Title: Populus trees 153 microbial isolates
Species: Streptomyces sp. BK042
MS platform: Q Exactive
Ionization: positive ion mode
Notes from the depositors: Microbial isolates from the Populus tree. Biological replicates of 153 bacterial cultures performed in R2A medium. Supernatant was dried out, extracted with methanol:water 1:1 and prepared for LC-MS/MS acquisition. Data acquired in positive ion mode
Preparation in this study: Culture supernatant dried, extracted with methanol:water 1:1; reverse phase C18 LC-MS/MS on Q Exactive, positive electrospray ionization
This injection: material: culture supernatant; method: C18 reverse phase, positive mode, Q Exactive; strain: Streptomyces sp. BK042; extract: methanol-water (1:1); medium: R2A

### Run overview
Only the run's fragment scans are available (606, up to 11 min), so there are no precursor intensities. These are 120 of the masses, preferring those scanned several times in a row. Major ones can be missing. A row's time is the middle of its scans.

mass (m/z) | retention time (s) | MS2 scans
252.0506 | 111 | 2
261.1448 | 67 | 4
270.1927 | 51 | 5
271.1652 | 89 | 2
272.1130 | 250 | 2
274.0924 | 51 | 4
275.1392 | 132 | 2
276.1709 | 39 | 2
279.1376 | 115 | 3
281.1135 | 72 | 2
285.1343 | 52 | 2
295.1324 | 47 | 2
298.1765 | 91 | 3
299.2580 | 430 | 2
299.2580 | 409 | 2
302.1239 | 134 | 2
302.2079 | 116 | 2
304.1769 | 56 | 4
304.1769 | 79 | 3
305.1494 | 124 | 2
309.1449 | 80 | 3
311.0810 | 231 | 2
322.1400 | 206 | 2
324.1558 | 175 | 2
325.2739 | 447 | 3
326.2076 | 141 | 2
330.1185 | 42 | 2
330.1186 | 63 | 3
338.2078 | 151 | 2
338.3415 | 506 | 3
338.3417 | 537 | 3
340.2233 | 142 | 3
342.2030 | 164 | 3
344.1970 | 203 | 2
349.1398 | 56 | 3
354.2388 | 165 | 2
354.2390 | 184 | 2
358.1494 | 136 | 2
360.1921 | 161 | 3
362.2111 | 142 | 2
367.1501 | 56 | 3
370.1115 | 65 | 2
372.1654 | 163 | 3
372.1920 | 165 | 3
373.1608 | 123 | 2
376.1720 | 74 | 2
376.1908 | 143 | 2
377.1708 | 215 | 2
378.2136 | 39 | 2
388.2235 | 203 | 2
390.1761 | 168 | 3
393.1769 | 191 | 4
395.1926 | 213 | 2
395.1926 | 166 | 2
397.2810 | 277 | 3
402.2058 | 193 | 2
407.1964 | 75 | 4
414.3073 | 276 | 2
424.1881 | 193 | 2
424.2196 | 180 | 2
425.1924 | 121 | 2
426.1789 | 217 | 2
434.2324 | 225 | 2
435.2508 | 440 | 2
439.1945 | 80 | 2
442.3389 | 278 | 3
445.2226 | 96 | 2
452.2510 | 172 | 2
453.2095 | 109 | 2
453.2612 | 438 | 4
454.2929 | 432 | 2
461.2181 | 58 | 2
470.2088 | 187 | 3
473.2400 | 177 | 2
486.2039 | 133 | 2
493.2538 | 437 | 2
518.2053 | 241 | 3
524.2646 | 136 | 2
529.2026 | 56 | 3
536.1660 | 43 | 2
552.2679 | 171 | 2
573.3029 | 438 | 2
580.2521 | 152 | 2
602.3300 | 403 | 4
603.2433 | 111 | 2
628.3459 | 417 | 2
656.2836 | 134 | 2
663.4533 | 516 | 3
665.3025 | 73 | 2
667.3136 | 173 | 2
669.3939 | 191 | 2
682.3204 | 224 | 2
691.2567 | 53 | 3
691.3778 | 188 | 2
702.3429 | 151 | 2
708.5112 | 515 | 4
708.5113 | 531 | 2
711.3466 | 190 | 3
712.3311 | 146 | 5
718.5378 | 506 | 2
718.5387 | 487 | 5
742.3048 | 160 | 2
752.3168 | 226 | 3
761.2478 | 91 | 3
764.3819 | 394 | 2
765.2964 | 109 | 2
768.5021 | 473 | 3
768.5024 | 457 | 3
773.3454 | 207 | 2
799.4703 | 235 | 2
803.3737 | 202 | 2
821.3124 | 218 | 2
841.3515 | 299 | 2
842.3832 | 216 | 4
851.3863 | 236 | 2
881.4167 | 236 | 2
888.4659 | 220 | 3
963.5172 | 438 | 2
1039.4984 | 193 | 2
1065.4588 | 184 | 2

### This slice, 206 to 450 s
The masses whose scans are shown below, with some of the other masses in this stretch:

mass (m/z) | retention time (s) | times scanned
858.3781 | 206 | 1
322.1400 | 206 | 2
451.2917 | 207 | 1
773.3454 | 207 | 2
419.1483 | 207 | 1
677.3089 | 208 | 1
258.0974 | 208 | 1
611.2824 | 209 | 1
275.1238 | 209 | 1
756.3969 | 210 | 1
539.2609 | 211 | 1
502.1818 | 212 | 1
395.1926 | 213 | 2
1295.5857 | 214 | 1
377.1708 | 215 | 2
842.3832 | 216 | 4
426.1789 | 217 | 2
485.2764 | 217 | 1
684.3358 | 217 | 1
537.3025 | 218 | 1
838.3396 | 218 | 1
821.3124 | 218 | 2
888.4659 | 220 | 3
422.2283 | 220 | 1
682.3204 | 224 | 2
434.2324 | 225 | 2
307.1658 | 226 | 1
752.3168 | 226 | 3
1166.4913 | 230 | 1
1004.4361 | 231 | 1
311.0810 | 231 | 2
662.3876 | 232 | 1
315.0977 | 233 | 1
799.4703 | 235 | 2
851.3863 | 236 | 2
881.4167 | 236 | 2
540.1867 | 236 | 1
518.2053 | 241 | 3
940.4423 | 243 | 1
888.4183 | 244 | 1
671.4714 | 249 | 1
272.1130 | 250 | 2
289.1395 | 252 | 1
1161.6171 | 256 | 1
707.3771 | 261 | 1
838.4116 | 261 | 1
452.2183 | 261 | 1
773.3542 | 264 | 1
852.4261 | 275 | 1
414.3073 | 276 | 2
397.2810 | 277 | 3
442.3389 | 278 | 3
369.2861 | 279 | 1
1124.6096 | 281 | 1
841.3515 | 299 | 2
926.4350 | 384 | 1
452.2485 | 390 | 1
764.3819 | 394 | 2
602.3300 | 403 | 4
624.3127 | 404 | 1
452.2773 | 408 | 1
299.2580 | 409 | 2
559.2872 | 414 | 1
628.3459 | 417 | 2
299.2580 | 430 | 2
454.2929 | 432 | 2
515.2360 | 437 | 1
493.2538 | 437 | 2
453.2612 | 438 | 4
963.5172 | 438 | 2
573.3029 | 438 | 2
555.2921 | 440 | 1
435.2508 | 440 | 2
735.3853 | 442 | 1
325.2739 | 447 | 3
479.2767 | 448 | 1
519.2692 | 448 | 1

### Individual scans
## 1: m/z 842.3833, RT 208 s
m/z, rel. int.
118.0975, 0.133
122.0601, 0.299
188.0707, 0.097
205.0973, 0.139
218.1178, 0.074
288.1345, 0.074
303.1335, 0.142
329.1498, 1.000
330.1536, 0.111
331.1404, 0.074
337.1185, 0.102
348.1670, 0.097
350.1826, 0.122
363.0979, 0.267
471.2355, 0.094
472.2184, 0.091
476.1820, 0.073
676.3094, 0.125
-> Low-mass fragments fit 122.0601 C7H8NO+, 118.0975 C4H12N3O+.

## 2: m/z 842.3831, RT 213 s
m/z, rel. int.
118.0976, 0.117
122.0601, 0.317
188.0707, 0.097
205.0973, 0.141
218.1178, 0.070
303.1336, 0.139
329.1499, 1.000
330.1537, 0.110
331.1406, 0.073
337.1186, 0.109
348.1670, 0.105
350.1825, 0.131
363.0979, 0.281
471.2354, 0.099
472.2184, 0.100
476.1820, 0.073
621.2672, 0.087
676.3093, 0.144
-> Low-mass fragments fit 122.0601 C7H8NO+, 118.0976 C4H12N3O+.

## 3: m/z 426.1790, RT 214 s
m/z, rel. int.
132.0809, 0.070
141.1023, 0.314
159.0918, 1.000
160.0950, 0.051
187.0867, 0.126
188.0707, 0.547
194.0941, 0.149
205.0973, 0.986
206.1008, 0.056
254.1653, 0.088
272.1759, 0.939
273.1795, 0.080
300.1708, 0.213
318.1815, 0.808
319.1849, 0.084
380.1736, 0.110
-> [M+H]+ of C19H28N3O6P; a weak lead is CCOP(=O)(O)NC(CC(C)C)C(=O)NC(Cc1c[nH]c2ccccc12)C(=O)O or something close to it. Likely class: Carboxylic acids and derivatives.
Candidates for C19H28N3O6P [M+H]+, with the chance of each:
  CCOP(=O)(O)NC(CC(C)C)C(=O)NC(Cc1c[nH]c2ccccc12)C(=O)O: 35%
  something else: 65%
Peaks:
  132.0809 C9H10N+
  141.1023 C7H13N2O+
  159.0918 C10H11N2+
  187.0867 C11H11N2O+
  188.0707 C11H10NO2+
  194.0941 C7H17NO3P+
  205.0973 C11H13N2O2+
  254.1653 C16H20N3+
  272.1759 C16H22N3O+
  300.1708 C17H22N3O2+
  318.1815 C17H24N3O3+
  380.1736 C18H27N3O4P+

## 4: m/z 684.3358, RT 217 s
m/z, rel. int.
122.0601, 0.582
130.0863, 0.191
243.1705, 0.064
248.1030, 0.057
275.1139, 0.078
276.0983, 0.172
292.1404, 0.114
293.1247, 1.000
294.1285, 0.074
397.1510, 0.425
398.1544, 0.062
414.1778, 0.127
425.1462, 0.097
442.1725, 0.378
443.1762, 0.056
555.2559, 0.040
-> Formula candidates: C35H51NNaO11+ 0.15. Low-mass fragments fit 130.0863 C6H12NO2+, 122.0601 C7H8NO+.

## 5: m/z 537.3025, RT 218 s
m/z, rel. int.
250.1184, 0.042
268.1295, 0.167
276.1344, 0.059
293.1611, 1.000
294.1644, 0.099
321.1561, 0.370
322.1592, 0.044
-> Ion formula probably C23H42N6NaO7+. This ion alone may not settle the call.
Peaks:
  250.1184 C12H16N3O3+
  268.1295 C12H18N3O4+
  276.1344 C14H18N3O3+
  293.1611 C14H21N4O3+
  321.1561 C15H21N4O4+

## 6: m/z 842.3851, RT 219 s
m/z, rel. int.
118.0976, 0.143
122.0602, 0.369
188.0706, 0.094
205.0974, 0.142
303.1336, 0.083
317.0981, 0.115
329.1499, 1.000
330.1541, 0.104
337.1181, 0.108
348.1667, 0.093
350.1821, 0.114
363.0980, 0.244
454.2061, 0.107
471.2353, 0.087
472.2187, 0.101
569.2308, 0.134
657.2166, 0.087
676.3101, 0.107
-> Low-mass fragments fit 122.0602 C7H8NO+, 118.0976 C4H12N3O+.

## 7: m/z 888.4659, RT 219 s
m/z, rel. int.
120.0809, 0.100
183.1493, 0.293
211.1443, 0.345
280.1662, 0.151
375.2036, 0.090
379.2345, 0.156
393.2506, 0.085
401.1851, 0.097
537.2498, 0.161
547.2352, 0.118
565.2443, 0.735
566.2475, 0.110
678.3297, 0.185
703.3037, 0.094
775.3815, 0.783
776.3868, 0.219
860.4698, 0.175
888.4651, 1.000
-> Mass differences fit CO to 860.4698. Low-mass fragments fit 120.0809 C8H10N+.

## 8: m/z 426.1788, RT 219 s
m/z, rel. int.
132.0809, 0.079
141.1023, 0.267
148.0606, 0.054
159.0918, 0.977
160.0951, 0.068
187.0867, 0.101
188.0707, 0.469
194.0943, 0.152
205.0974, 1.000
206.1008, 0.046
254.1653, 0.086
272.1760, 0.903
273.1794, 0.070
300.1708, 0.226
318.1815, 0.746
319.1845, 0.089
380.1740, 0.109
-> [M+H]+ of C19H28N3O6P; a weak lead is CCOP(=O)(O)NC(CC(C)C)C(=O)NC(Cc1c[nH]c2ccccc12)C(=O)O or something close to it. Likely class: Carboxylic acids and derivatives.
Candidates for C19H28N3O6P [M+H]+, with the chance of each:
  CCOP(=O)(O)NC(CC(C)C)C(=O)NC(Cc1c[nH]c2ccccc12)C(=O)O: 35%
  something else: 65%
Peaks:
  132.0809 C9H10N+
  141.1023 C7H13N2O+
  159.0918 C10H11N2+
  187.0867 C11H11N2O+
  188.0707 C11H10NO2+
  194.0943 C7H17NO3P+
  205.0974 C11H13N2O2+
  254.1653 C16H20N3+
  272.1760 C16H22N3O+
  300.1708 C17H22N3O2+
  318.1815 C17H24N3O3+
  380.1740 C18H27N3O4P+

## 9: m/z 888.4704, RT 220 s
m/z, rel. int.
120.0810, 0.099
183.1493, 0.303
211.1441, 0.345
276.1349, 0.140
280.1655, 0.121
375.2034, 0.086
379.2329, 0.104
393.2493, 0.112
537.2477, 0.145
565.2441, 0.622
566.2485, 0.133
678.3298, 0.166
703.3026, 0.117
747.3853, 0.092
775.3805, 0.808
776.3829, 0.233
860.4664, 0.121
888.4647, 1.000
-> Low-mass fragments fit 120.0810 C8H10N+.

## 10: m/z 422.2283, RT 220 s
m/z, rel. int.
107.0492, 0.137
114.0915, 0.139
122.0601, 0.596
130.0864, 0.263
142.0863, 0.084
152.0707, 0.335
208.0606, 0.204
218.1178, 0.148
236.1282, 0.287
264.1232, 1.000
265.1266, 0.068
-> Ion formula probably C21H32N3O6+. This scan alone may not settle the call.
Peaks:
  107.0492 C7H7O+
  114.0915 C6H12NO+
  122.0601 C7H8NO+
  130.0864 C6H12NO2+
  142.0863 C7H12NO2+
  152.0707 C8H10NO2+
  208.0606 C10H10NO4+
  218.1178 C13H16NO2+
  236.1282 C13H18NO3+
  264.1232 C14H18NO4+

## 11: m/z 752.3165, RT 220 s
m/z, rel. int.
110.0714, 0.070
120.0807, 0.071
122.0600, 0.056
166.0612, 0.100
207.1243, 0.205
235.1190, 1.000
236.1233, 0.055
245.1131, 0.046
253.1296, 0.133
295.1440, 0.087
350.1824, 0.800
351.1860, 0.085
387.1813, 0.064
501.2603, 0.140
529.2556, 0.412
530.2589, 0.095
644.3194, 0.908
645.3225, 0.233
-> Formula candidates: C38H50N5O7S2+ 0.11. Low-mass fragments fit 122.0600 C7H8NO+, 120.0807 C8H10N+, 110.0714 C5H8N3+.

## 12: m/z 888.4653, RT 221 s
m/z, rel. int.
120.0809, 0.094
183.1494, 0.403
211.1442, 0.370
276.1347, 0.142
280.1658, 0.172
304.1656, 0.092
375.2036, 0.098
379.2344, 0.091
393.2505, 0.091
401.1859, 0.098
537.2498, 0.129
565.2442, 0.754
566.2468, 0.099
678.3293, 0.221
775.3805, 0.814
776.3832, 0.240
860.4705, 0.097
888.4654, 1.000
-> Mass differences fit CO to 860.4705. Low-mass fragments fit 120.0809 C8H10N+.

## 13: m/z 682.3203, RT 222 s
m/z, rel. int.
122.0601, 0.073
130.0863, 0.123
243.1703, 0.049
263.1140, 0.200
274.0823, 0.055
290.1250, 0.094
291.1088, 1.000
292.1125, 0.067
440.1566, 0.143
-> Ion formula probably C31H45N7NaO9+. This ion alone may not settle the call.
Peaks:
  122.0601 C7H8NO+
  130.0863 C6H12NO2+
  243.1703 C12H23N2O3+
  263.1140 C12H15N4O3+
  290.1250 C13H16N5O3+
  440.1566 C21H22N5O6+

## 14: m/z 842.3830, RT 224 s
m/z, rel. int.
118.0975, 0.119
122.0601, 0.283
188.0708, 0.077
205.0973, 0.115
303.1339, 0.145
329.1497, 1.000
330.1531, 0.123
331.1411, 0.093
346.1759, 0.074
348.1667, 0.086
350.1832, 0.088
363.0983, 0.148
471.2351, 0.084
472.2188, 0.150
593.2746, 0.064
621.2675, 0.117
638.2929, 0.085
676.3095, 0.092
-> Low-mass fragments fit 122.0601 C7H8NO+, 118.0975 C4H12N3O+.

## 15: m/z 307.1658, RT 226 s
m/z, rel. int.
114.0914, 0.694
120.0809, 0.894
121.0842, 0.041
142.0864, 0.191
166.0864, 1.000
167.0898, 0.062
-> [M+H]+ of C16H22N2O4; a weak lead is Acetyl-valyl-phenylalanine, CC(=O)NC(C(=O)NC(Cc1ccccc1)C(=O)O)C(C)C or something close to it. Likely class: Carboxylic acids and derivatives.
Peaks:
  114.0914 C6H12NO+
  120.0809 C8H10N+
  142.0864 C7H12NO2+
  166.0864 C9H12NO2+

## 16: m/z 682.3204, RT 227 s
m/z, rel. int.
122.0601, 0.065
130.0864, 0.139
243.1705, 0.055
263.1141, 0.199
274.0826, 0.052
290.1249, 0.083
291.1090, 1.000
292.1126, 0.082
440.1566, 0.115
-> Low-mass fragments fit 130.0864 C6H12NO2+, 122.0601 C7H8NO+.

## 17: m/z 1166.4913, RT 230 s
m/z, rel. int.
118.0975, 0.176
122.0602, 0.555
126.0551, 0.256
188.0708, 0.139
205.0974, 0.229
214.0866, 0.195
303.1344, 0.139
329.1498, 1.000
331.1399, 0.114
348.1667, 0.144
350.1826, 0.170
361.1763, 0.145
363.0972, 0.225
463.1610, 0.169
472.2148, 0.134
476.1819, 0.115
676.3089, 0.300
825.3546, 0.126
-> Low-mass fragments fit 126.0551 C6H8NO2+, 122.0602 C7H8NO+, 118.0975 C4H12N3O+.

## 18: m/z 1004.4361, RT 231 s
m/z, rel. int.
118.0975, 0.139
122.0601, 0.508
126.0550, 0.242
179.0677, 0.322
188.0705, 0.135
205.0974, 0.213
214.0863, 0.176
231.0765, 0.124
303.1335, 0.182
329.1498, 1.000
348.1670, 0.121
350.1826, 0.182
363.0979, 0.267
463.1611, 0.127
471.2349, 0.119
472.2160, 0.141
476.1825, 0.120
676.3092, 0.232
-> Low-mass fragments fit 126.0550 C6H8NO2+, 122.0601 C7H8NO+, 118.0975 C4H12N3O+.

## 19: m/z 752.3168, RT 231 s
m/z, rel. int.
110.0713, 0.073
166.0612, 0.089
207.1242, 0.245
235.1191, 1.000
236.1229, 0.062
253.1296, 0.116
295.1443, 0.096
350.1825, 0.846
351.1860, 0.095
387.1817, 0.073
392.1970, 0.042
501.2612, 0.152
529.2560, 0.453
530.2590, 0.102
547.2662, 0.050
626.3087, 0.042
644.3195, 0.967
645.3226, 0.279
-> Formula candidates: C38H50N5O7S2+ 0.09. Low-mass fragments fit 110.0713 C5H8N3+.

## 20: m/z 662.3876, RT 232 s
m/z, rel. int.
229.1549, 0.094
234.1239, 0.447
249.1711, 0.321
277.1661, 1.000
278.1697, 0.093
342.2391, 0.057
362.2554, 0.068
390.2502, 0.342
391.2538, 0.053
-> Ion formula probably C32H52N7O8+. This ion alone may not settle the call.
Peaks:
  229.1549 C11H21N2O3+
  234.1239 C12H16N3O2+
  249.1711 C13H21N4O+
  277.1661 C14H21N4O2+

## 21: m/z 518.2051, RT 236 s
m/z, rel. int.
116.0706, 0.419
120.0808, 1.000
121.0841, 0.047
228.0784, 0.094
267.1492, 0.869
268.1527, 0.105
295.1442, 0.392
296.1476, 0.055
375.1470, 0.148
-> Ion C25H33N3O7P+, likely [M+H]+ of C25H32N3O7P; structure open.
Peaks:
  116.0706 C5H10NO2+
  120.0808 C8H10N+
  228.0784 C10H15NO3P+
  267.1492 C17H19N2O+
  295.1442 C18H19N2O2+
  375.1470 C19H24N2O4P+

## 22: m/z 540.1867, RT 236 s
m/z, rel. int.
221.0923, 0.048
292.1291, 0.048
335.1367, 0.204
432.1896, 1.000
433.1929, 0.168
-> Comes out with scan 21, and together they fit one molecule, C25H32N3O7P, as [M+H]+ there and [M+Na]+ here. That would make the ion C25H32N3NaO7P+.

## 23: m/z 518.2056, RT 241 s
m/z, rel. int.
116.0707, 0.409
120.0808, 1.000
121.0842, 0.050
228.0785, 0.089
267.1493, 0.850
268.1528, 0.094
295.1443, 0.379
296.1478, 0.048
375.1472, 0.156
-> Ion C25H33N3O7P+, likely [M+H]+ of C25H32N3O7P; structure open. Likely class: Carboxylic acids and derivatives.
Peaks:
  116.0707 C5H10NO2+
  120.0808 C8H10N+
  228.0785 C10H15NO3P+
  267.1493 C17H19N2O+
  295.1443 C18H19N2O2+
  375.1472 C19H24N2O4P+

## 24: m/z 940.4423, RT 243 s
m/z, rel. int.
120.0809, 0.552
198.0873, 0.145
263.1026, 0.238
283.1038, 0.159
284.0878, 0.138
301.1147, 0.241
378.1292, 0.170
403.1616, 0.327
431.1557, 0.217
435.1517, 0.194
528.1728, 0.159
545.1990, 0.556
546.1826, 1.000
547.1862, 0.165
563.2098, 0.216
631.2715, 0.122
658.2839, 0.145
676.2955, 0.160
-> Low-mass fragments fit 120.0809 C8H10N+. Commonly read as 120.0809 (phenylalanine immonium), though other structures fit.

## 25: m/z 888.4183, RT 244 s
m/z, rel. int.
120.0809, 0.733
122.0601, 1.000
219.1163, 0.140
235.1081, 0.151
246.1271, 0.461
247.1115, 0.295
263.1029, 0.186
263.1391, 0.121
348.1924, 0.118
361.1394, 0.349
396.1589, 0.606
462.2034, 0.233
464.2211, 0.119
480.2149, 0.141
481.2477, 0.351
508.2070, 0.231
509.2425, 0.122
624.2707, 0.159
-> Low-mass fragments fit 122.0601 C7H8NO+, 120.0809 C8H10N+. Commonly read as 120.0809 (phenylalanine immonium), though other structures fit.

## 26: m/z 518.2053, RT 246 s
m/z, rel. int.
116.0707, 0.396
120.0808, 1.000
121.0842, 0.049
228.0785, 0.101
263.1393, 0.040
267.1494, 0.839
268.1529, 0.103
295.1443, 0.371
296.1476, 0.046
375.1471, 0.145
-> Ion C25H33N3O7P+, likely [M+H]+ of C25H32N3O7P; structure open. Likely class: Carboxylic acids and derivatives.
Peaks:
  116.0707 C5H10NO2+
  120.0808 C8H10N+
  228.0785 C10H15NO3P+
  263.1393 C14H19N2O3+
  267.1494 C17H19N2O+
  295.1443 C18H19N2O2+
  375.1471 C19H24N2O4P+

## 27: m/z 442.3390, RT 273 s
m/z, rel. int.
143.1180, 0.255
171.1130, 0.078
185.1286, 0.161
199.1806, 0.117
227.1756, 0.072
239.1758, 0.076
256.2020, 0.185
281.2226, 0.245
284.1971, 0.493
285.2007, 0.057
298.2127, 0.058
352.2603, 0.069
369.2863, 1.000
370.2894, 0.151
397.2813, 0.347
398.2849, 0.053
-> Formula candidates: C22H44N5O4+ 0.27. Mass differences fit C2H7N to 397.2813. Low-mass fragments fit 171.1130 C8H15N2O2+, 143.1180 C7H15N2O+.

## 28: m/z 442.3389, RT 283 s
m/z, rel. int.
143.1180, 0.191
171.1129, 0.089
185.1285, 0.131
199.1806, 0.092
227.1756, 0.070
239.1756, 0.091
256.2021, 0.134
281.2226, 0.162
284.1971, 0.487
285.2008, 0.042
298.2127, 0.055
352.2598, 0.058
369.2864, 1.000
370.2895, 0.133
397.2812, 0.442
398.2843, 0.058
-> Formula candidates: C22H44N5O4+ 0.27. Mass differences fit C2H7N to 397.2812. Low-mass fragments fit 171.1129 C8H15N2O2+, 143.1180 C7H15N2O+.

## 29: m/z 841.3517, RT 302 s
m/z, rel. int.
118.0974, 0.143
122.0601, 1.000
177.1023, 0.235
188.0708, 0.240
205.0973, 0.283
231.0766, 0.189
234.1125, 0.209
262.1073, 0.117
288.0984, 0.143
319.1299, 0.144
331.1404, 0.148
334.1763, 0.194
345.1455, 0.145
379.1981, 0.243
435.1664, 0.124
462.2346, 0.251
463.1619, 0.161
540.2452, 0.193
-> Low-mass fragments fit 122.0601 C7H8NO+, 118.0974 C4H12N3O+.

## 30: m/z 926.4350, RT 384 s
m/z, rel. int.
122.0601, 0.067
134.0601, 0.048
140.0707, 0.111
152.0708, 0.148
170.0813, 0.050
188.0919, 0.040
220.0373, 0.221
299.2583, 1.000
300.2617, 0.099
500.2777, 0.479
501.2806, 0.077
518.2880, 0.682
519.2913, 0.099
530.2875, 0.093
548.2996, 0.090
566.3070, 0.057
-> Low-mass fragments fit 170.0813 C8H12NO3+, 152.0708 C8H10NO2+, 140.0707 C7H10NO2+, 122.0601 C7H8NO+.

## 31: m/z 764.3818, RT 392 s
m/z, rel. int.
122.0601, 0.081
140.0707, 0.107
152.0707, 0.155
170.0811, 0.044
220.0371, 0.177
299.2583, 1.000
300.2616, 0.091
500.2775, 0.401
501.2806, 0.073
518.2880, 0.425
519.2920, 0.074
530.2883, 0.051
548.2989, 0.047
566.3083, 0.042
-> Low-mass fragments fit 152.0707 C8H10NO2+, 140.0707 C7H10NO2+, 122.0601 C7H8NO+.

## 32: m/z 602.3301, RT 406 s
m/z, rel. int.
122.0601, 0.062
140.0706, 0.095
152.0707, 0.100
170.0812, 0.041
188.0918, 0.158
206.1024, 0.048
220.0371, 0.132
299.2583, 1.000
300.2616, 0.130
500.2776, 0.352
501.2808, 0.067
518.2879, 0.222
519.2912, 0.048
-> Formula candidates: C26H53NO12P+ 0.41; C31H49NNaO9+ 0.20. Low-mass fragments fit 152.0707 C8H10NO2+, 140.0706 C7H10NO2+, 122.0601 C7H8NO+.

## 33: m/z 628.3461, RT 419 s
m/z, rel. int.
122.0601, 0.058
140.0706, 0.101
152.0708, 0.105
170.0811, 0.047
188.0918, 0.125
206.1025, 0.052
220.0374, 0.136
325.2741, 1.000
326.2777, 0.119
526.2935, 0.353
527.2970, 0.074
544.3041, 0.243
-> Ion C28H55NO12P+, likely [M+H]+ of C28H54NO12P; structure open. Likely class: Glycerophospholipids.
Peaks:
  122.0601 C7H8NO+
  140.0706 C7H10NO2+
  152.0708 C8H10NO2+
  170.0811 C8H12NO3+
  188.0918 C8H14NO4+
  206.1025 C8H16NO5+
  220.0374 C7H11NO5P+
  325.2741 C20H37O3+
  526.2935 C27H45NO7P+
  544.3041 C27H47NO8P+

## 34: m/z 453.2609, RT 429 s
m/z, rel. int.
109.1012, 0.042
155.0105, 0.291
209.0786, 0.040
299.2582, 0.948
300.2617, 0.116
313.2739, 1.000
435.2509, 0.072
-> A weak lead: LPG 15:0, C21H43O9P, [M+H-H2O]+.
Peaks:
  109.1012 C8H13+
  155.0105 C3H8O5P+
  299.2582 C18H35O3+
  313.2739 C19H37O3+
  435.2509 C21H40O7P+

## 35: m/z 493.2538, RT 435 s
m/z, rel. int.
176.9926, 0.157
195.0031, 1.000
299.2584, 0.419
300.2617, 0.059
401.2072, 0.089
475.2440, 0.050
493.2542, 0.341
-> Lipid LPG 15:0 (C21H43O9P, [M+Na]+); chains and positions are not fixed.
Peaks:
  176.9926 C3H7NaO5P+
  195.0031 C3H9NaO6P+
  299.2584 C18H35O3+
  401.2072 C18H35NaO6P+
  475.2440 C21H41NaO8P+
  493.2542 C21H43NaO9P+ precursor

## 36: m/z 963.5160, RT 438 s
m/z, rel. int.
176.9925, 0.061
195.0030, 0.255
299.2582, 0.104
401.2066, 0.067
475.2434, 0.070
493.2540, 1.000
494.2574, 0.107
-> Elutes with scan 35, and together they fit one molecule, C21H43O9P, as [M+Na]+ there and [2M+Na]+ here. So this ion is probably C42H86NaO18P2+.
Peaks:
  176.9925 C3H7NaO5P+
  195.0030 C3H9NaO6P+
  299.2582 C18H35O3+
  401.2066 C18H35NaO6P+

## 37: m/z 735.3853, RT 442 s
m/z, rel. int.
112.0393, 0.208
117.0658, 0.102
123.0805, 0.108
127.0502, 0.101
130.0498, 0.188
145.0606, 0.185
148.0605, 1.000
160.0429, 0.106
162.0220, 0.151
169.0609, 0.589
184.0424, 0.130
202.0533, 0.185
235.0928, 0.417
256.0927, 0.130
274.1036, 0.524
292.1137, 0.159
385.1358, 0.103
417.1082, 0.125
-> Low-mass fragments fit 169.0609 C7H9N2O3+, 148.0605 C5H10NO4+, 145.0606 C5H9N2O3+, 130.0498 C5H8NO3+, 127.0502 C5H7N2O2+, 123.0805 C8H11O+, 117.0658 C4H9N2O2+, 112.0393 C5H6NO2+.

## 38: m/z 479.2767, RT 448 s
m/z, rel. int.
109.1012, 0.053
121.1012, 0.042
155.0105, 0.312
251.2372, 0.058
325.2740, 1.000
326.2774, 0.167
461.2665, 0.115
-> A weak lead: LPG 17:1, C23H45O9P, [M+H-H2O]+.
Peaks:
  109.1012 C8H13+
  121.1012 C9H13+
  155.0105 C3H8O5P+
  251.2372 C17H31O+
  325.2740 C20H37O3+
  461.2665 C23H42O7P+

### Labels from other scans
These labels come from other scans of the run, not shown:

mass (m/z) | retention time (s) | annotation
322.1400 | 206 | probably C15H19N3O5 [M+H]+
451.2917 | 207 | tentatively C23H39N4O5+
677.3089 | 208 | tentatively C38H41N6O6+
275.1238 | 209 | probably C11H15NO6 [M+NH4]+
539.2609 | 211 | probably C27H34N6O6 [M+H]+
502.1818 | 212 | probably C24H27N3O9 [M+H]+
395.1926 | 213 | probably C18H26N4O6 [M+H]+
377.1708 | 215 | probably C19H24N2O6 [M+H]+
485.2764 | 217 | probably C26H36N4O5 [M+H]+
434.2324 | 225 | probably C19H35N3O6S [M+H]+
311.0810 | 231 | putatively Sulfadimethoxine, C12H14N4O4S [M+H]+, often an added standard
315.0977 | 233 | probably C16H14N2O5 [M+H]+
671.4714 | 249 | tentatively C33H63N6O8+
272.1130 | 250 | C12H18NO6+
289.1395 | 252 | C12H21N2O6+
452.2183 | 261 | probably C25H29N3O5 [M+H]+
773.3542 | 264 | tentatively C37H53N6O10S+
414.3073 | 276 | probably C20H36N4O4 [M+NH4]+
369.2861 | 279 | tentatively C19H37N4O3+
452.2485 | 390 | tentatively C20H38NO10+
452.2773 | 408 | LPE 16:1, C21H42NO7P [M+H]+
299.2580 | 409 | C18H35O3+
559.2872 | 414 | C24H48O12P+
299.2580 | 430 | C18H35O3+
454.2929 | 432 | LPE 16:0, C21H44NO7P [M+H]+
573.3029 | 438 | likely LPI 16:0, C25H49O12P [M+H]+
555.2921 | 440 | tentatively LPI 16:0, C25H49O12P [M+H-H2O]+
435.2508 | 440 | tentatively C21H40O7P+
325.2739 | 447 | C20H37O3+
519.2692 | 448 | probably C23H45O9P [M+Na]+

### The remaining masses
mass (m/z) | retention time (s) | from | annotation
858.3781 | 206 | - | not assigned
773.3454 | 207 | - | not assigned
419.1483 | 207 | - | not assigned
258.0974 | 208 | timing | probably [M+H]+ of the molecule that gives 275.1238 (C11H15NO6)
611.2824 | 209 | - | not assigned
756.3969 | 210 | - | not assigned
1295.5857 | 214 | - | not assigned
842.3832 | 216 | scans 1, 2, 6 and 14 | not assigned
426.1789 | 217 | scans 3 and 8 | tentatively CCOP(=O)(O)NC(CC(C)C)C(=O)NC(Cc1c[nH]c2ccccc12)C(=O)O or an isomer, C19H28N3O6P [M+H]+
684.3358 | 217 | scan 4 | not assigned
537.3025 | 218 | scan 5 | tentatively C23H42N6NaO7+
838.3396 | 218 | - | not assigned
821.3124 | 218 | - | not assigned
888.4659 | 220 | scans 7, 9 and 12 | not assigned
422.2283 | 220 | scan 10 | tentatively C21H32N3O6+
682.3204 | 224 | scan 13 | tentatively C31H45N7NaO9+
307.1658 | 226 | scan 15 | tentatively Acetyl-valyl-phenylalanine or an isomer, C16H22N2O4 [M+H]+
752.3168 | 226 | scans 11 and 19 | not assigned
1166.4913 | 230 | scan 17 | not assigned
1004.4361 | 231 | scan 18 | not assigned
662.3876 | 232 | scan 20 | tentatively C32H52N7O8+
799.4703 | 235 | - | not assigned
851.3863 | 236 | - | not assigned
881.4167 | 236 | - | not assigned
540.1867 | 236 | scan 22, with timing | probably [M+Na]+ of the molecule that gives 518.2053 (C25H32N3O7P)
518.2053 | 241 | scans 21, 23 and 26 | probably C25H32N3O7P [M+H]+
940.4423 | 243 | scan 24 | not assigned
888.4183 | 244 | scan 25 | not assigned
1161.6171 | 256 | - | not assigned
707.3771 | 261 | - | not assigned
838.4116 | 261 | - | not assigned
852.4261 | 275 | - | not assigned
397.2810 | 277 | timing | probably [M+H]+ of the molecule that gives 414.3073 (C20H36N4O4)
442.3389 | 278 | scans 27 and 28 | not assigned
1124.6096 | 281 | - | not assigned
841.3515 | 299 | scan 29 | not assigned
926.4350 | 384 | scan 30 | not assigned
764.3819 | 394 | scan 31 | not assigned
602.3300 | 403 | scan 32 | not assigned
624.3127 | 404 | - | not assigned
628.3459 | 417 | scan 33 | probably C28H54NO12P [M+H]+
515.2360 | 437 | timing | probably [M+2Na-H]+ of the molecule that gives 493.2538 (LPG 15:0)
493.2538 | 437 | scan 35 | LPG 15:0, C21H43O9P [M+Na]+
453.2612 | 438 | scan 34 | tentatively LPG 15:0, C21H43O9P [M+H-H2O]+
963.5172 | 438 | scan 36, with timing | probably [2M+Na]+ of the molecule that gives 493.2538 (LPG 15:0)
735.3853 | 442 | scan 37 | not assigned
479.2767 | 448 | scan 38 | tentatively LPG 17:1, C23H45O9P [M+H-H2O]+

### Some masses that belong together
- At 209 s, 2 masses probably come from one molecule, C11H15NO6: 275.1238 [M+NH4]+ and 258.0974 [M+H]+.
- At 241 s, 2 masses probably come from one molecule, C25H32N3O7P: 518.2053 [M+H]+ and 540.1867 [M+Na]+.
- At 276 s, 2 masses probably come from one molecule, C20H36N4O4: 414.3073 [M+NH4]+ and 397.2810 [M+H]+.
- At 437 s, 3 masses probably come from one molecule, LPG 15:0 (C21H43O9P): 493.2538 [M+Na]+, 515.2360 [M+2Na-H]+ and 963.5172 [2M+Na]+.